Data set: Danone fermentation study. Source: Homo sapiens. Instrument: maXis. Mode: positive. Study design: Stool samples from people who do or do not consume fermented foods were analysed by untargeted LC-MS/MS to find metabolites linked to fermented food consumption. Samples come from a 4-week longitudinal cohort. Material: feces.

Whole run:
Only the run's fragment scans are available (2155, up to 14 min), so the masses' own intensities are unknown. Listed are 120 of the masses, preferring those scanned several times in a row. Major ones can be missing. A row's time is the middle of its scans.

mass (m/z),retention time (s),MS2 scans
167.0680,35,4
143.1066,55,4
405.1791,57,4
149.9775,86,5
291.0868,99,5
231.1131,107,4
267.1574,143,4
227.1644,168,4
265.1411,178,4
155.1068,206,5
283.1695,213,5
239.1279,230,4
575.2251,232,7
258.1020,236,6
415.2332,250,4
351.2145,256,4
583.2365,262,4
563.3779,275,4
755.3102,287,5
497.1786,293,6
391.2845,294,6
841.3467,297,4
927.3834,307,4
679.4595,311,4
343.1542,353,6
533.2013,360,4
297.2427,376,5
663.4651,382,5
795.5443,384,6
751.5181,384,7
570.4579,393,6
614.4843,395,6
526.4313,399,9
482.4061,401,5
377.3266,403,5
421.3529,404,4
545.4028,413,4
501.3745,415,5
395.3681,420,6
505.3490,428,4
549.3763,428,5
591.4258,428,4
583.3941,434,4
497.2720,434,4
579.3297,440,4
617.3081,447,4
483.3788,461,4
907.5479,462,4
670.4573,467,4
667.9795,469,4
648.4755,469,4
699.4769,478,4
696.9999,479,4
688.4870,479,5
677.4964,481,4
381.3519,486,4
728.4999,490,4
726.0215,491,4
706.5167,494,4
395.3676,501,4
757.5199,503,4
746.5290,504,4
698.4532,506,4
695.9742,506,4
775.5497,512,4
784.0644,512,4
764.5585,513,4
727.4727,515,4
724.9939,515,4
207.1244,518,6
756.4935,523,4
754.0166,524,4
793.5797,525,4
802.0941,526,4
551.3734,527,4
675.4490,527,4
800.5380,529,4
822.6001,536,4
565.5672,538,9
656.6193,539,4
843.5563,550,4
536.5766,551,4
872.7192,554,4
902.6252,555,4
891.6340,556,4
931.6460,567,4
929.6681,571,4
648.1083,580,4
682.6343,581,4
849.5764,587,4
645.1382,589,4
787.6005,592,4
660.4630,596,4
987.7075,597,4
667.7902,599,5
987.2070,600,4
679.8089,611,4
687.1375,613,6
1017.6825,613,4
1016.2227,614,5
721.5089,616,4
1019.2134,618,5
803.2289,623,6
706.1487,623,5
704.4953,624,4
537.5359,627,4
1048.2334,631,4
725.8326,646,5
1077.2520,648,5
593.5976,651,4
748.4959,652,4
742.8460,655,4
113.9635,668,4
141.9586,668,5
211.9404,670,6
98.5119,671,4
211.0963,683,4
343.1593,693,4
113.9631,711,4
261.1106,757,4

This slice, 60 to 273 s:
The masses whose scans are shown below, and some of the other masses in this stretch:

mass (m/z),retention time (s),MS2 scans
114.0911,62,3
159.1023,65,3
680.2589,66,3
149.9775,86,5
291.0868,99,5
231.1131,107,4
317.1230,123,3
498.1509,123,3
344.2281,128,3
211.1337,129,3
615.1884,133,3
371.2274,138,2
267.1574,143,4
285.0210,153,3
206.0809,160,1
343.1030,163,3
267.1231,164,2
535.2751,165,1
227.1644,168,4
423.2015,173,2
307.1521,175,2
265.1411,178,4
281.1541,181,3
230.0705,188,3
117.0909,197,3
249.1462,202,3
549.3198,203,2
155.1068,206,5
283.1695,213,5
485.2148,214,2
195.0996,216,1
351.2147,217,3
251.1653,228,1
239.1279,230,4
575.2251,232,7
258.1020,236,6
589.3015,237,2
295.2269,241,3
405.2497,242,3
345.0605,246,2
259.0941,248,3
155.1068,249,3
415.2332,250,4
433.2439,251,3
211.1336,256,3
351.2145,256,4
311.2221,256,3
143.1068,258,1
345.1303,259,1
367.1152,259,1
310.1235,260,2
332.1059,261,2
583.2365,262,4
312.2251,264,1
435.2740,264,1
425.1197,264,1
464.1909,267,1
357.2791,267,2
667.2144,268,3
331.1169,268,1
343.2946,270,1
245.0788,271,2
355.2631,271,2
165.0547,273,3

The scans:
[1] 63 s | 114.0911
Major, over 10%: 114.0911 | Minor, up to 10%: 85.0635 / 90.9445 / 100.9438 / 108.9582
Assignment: Ion formula probably C6H12NO+.

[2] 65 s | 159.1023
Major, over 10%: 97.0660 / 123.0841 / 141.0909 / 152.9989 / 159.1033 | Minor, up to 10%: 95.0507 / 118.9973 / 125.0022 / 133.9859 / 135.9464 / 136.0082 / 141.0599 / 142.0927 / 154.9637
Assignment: C8H15O3+; most likely C8H14O3 as [M+H]+. No structure assigned. This scan alone may not settle the call. Estimated probability 0.88.
Annotated peaks:
141.0909: C8H13O2+ loss of H2O
159.1033: C8H15O3+ precursor

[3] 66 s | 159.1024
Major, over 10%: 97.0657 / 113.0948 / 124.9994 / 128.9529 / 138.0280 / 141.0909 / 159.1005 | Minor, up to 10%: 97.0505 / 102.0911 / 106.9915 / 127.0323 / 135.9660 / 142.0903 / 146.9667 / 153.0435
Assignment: C8H15O3+; most likely C8H14O3 as [M+H]+. No structure assigned. This scan alone may not settle the call. Estimated probability 0.81.
Annotated peaks:
97.0657: C6H9O+ loss of C2H6O2
141.0909: C8H13O2+ loss of H2O
159.1005: C8H15O3+ precursor

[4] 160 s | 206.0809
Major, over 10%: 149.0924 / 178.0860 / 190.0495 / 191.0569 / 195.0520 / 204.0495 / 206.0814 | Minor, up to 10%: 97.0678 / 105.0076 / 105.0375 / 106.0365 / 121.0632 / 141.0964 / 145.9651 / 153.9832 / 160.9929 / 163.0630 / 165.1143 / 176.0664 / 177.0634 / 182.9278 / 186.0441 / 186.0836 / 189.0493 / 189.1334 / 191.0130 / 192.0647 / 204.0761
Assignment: Ion formula probably C11H12NO3+.

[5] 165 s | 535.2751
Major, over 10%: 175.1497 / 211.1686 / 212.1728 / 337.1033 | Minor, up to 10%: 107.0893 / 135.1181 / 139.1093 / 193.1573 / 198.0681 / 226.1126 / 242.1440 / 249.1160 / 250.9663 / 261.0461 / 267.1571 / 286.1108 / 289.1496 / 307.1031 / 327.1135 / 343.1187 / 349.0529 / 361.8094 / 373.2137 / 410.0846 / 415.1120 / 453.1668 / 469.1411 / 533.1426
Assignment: C25H43O12+; most likely C25H42O12 as [M+H]+. No structure assigned. Estimated probability 0.81.
Annotated peaks:
211.1686: C13H23O2+
261.0461: C6H13O11+

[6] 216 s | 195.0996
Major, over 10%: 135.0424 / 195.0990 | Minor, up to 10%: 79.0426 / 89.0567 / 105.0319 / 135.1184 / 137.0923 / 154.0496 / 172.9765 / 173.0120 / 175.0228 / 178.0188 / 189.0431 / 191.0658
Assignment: Ion formula probably C9H16NaO3+. This scan alone may not settle the call.

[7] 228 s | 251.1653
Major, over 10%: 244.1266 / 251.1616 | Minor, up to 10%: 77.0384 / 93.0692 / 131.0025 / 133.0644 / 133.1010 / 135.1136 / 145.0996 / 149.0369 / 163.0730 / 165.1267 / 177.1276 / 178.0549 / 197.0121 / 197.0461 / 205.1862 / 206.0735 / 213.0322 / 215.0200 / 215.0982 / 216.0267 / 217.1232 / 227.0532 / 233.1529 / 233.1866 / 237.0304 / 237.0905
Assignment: Low-mass fragments fit 133.1010 C10H13+, 93.0692 C7H9+, 77.0384 C6H5+. Formula: undetermined. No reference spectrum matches.

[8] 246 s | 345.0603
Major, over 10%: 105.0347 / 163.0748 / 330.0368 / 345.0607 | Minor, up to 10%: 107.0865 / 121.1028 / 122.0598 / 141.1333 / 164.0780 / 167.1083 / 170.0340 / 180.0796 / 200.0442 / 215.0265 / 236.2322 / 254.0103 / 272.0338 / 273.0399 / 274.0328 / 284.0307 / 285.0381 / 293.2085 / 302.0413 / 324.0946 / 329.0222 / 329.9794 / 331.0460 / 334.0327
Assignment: Ion formula probably C17H13O8+.

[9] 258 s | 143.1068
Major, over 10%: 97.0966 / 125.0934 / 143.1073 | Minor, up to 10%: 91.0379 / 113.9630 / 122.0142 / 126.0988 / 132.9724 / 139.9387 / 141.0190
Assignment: C8H15O2+; most likely C8H14O2 as [M+H]+. No structure assigned.

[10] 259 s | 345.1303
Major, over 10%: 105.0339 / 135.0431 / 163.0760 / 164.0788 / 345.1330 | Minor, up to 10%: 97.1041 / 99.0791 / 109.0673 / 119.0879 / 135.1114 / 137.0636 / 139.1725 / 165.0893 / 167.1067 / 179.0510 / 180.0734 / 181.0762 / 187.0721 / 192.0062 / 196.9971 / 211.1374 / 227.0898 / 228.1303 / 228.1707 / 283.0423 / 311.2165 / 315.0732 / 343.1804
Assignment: Ion formula probably C17H22NaO6+. Estimated probability 0.57.
Annotated peaks:
105.0339: C7H5O+
163.0760: C10H11O2+ loss of C7H11NaO4
165.0893: C8H14NaO2+ loss of C9H8O4
167.1067: C10H15O2+ loss of C7H7NaO4
187.0721: C10H12NaO2+ loss of C7H10O4
227.0898: C9H16NaO5+ loss of C8H6O
345.1330: C17H22NaO6+ precursor

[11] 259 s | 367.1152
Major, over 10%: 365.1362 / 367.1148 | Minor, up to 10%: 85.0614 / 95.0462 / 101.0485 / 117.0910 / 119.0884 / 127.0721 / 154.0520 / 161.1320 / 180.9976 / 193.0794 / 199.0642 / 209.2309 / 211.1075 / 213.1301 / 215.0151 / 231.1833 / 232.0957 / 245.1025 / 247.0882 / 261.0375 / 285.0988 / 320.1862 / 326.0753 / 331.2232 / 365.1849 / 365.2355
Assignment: Ion formula probably C19H20NaO6+. This scan alone may not settle the call. Some main peaks are unassigned, so the spectrum may be mixed.

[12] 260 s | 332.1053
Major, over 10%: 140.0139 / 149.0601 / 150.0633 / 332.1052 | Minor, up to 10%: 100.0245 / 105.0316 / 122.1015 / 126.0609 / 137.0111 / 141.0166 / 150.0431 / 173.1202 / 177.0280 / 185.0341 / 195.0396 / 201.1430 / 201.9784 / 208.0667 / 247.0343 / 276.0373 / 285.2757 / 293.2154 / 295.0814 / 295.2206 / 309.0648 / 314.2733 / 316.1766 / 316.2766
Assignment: C18H19ClNO3+; most likely C18H18ClNO3 as [M+H]+. No structure assigned. This scan alone may not settle the call. Estimated probability 0.73.
Annotated peaks:
149.0601: C9H9O2+ loss of C9H10ClNO
332.1052: C18H19ClNO3+ precursor

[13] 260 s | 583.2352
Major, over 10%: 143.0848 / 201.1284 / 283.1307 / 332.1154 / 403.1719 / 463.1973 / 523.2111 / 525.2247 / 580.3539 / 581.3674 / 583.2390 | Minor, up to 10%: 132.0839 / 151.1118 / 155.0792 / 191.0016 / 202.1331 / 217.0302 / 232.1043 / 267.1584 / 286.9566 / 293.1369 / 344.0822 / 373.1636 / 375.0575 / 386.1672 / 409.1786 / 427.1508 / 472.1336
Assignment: Ion formula probably C26H40NaO13+. This scan alone may not settle the call.

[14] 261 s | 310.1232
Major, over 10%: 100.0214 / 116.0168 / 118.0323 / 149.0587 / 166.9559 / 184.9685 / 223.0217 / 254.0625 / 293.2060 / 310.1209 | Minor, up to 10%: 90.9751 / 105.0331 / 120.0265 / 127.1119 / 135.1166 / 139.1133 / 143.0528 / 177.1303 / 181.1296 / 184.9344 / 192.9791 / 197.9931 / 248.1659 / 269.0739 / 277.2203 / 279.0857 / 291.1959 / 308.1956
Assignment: C12H25NO4PS+; most likely C12H24NO4PS as [M+H]+. No structure assigned. Estimated probability 0.78.
Annotated peaks:
100.0214: C4H6NS+
105.0331: C7H5O+
116.0168: C4H6NOS+ loss of C8H19O3P
118.0323: C4H8NOS+ loss of C8H17O3P
127.1119: C8H15O+ loss of C4H10NO3PS
135.1166: C10H15+
143.0528: C7H11OS+ loss of C5H14NO3P
166.9559: C3H4O4PS+ loss of C9H21N
177.1303: C9H21OS+ loss of C3H4NO3P
254.0625: C8H17NO4PS+ loss of C4H8
310.1209: C12H25NO4PS+ precursor

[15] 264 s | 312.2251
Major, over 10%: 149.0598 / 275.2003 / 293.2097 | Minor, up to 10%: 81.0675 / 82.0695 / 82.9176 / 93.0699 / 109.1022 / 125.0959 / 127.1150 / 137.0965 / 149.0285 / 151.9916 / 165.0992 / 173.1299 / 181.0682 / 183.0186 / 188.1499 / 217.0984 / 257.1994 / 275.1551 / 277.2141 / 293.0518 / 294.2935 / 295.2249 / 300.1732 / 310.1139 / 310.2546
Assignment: Ion formula probably C18H31O4+. What was isolated is the M+1 isotope of that ion. Estimated probability 0.50.

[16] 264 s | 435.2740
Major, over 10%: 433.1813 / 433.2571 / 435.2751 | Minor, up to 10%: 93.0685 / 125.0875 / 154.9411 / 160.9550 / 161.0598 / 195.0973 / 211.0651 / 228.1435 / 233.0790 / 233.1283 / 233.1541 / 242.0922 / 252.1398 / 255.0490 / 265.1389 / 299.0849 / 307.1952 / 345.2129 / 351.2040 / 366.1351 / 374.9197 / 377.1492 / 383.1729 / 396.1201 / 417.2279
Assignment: Ion formula probably C25H39O6+. This scan alone may not settle the call.

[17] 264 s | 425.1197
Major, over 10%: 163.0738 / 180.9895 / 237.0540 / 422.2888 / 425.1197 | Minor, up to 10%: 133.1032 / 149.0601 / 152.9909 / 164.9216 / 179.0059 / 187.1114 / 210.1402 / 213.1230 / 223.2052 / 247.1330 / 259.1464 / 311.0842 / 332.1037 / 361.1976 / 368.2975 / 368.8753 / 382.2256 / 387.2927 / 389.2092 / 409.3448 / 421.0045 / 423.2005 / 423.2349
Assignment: Ion formula probably C21H22NaO8+. This scan alone may not settle the call.

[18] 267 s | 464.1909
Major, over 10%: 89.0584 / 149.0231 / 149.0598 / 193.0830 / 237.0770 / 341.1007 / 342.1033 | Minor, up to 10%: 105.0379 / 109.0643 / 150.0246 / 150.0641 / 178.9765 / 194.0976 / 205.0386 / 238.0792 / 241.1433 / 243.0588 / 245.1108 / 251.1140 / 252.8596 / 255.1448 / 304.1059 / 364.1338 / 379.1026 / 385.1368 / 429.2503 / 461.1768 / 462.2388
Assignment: C23H30NO9+; most likely C23H26O9 as [M+NH4]+. No structure assigned. This scan alone may not settle the call. Estimated probability 0.72.
Annotated peaks:
109.0643: C7H9O+
149.0231: C8H5O3+
149.0598: C9H9O2+
194.0976: C14H12N+
237.0770: C12H13O5+
241.1433: C13H21O4+
251.1140: C10H19O7+
255.1448: C10H23O7+
379.1026: C18H19O9+ loss of C5H11N

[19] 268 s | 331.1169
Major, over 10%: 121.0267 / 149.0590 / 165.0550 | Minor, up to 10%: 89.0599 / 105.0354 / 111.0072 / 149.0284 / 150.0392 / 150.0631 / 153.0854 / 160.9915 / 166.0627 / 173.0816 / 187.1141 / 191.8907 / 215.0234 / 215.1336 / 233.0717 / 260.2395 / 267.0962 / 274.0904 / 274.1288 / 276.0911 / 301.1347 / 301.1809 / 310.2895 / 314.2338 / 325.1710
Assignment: C18H19O6+; most likely C18H18O6 as [M+H]+. No structure assigned. This scan alone may not settle the call. Estimated probability 0.75.
Annotated peaks:
149.0590: C9H9O2+ loss of C9H10O4
165.0550: C9H9O3+ loss of C9H10O3

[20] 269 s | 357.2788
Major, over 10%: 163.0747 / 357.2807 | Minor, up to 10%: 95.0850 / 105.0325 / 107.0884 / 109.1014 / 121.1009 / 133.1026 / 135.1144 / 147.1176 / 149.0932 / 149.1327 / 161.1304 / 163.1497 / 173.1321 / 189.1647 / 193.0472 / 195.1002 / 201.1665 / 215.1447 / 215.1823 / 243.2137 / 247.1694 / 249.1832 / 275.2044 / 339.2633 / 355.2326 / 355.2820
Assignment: Ion formula C24H37O2+; adduct and structure open.

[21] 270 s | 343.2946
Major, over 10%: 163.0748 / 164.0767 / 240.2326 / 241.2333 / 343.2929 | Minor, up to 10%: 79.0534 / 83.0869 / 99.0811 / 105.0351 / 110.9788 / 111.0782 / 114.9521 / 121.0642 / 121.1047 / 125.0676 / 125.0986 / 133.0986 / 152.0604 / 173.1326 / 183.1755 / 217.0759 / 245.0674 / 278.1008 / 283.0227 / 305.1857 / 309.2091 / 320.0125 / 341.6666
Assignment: Ion formula probably C19H39N2O3+. This scan alone may not settle the call. Estimated probability 0.87.
Annotated peaks:
163.0748: C10H11O2+
240.2326: C15H30NO+ loss of C4H9NO2
343.2929: C19H39N2O3+ precursor

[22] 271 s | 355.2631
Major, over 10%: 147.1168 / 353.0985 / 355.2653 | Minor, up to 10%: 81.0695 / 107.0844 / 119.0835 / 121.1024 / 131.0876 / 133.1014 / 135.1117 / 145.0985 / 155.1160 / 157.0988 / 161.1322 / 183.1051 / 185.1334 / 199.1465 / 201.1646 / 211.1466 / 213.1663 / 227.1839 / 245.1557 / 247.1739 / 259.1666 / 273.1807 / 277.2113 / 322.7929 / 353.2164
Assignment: Ion formula C24H35O2+; adduct and structure open.

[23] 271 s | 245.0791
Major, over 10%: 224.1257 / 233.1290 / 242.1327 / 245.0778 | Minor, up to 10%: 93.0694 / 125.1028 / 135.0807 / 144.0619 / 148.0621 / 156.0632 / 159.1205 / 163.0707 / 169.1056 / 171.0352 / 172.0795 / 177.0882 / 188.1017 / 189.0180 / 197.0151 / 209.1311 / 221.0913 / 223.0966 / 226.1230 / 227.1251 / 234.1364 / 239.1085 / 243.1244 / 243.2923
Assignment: Ion formula probably C12H14NaO4+. This scan alone may not settle the call.

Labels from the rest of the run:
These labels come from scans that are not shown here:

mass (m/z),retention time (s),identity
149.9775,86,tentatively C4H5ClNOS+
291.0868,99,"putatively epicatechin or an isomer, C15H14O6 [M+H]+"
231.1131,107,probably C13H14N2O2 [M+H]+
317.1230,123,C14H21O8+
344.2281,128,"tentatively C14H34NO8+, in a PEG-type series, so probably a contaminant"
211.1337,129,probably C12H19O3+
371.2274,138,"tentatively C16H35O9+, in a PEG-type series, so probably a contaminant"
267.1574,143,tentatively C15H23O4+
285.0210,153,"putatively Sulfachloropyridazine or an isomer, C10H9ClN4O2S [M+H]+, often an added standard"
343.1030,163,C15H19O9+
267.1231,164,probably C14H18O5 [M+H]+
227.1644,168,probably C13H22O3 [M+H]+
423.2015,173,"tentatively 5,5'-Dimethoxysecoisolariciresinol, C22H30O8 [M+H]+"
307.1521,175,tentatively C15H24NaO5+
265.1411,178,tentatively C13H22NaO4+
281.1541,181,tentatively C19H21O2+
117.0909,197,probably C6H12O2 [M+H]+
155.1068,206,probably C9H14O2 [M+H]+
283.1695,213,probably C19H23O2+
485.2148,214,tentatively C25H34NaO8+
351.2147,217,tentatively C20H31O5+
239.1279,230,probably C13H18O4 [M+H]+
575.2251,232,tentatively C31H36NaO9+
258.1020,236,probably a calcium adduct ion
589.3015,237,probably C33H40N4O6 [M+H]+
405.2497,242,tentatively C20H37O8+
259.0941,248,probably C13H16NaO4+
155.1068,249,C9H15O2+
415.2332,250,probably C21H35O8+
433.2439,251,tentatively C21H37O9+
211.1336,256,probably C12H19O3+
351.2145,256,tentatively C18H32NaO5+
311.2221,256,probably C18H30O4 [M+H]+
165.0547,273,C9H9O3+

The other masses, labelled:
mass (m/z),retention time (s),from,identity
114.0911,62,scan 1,tentatively C6H12NO+
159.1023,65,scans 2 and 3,probably C8H14O3 [M+H]+
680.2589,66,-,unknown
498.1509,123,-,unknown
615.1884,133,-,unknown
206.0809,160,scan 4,tentatively C11H12NO3+
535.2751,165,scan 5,probably C25H42O12 [M+H]+
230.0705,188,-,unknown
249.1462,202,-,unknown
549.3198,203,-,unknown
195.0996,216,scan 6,tentatively C9H16NaO3+
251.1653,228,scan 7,unknown
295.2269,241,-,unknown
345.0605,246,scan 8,tentatively C17H13O8+
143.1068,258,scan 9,probably C8H14O2 [M+H]+
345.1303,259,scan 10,tentatively C17H22NaO6+
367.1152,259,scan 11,tentatively C19H20NaO6+ (the spectrum may be mixed)
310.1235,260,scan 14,probably C12H24NO4PS [M+H]+
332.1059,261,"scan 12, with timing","probably C18H18ClNO3 [M+H]+, though it may just be [M+Na]+ of the molecule that gives 310.1235 (C12H24NO4PS)"
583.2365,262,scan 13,tentatively C26H40NaO13+
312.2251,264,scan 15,perhaps an isotope peak of C18H31O4+
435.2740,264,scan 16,tentatively C25H39O6+
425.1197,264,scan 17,tentatively C21H22NaO8+
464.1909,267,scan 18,probably C23H26O9 [M+NH4]+
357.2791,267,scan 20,probably C24H37O2+
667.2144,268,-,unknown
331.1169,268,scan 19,probably C18H18O6 [M+H]+
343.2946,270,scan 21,tentatively C19H39N2O3+
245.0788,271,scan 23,tentatively C12H14NaO4+
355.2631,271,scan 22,probably C24H35O2+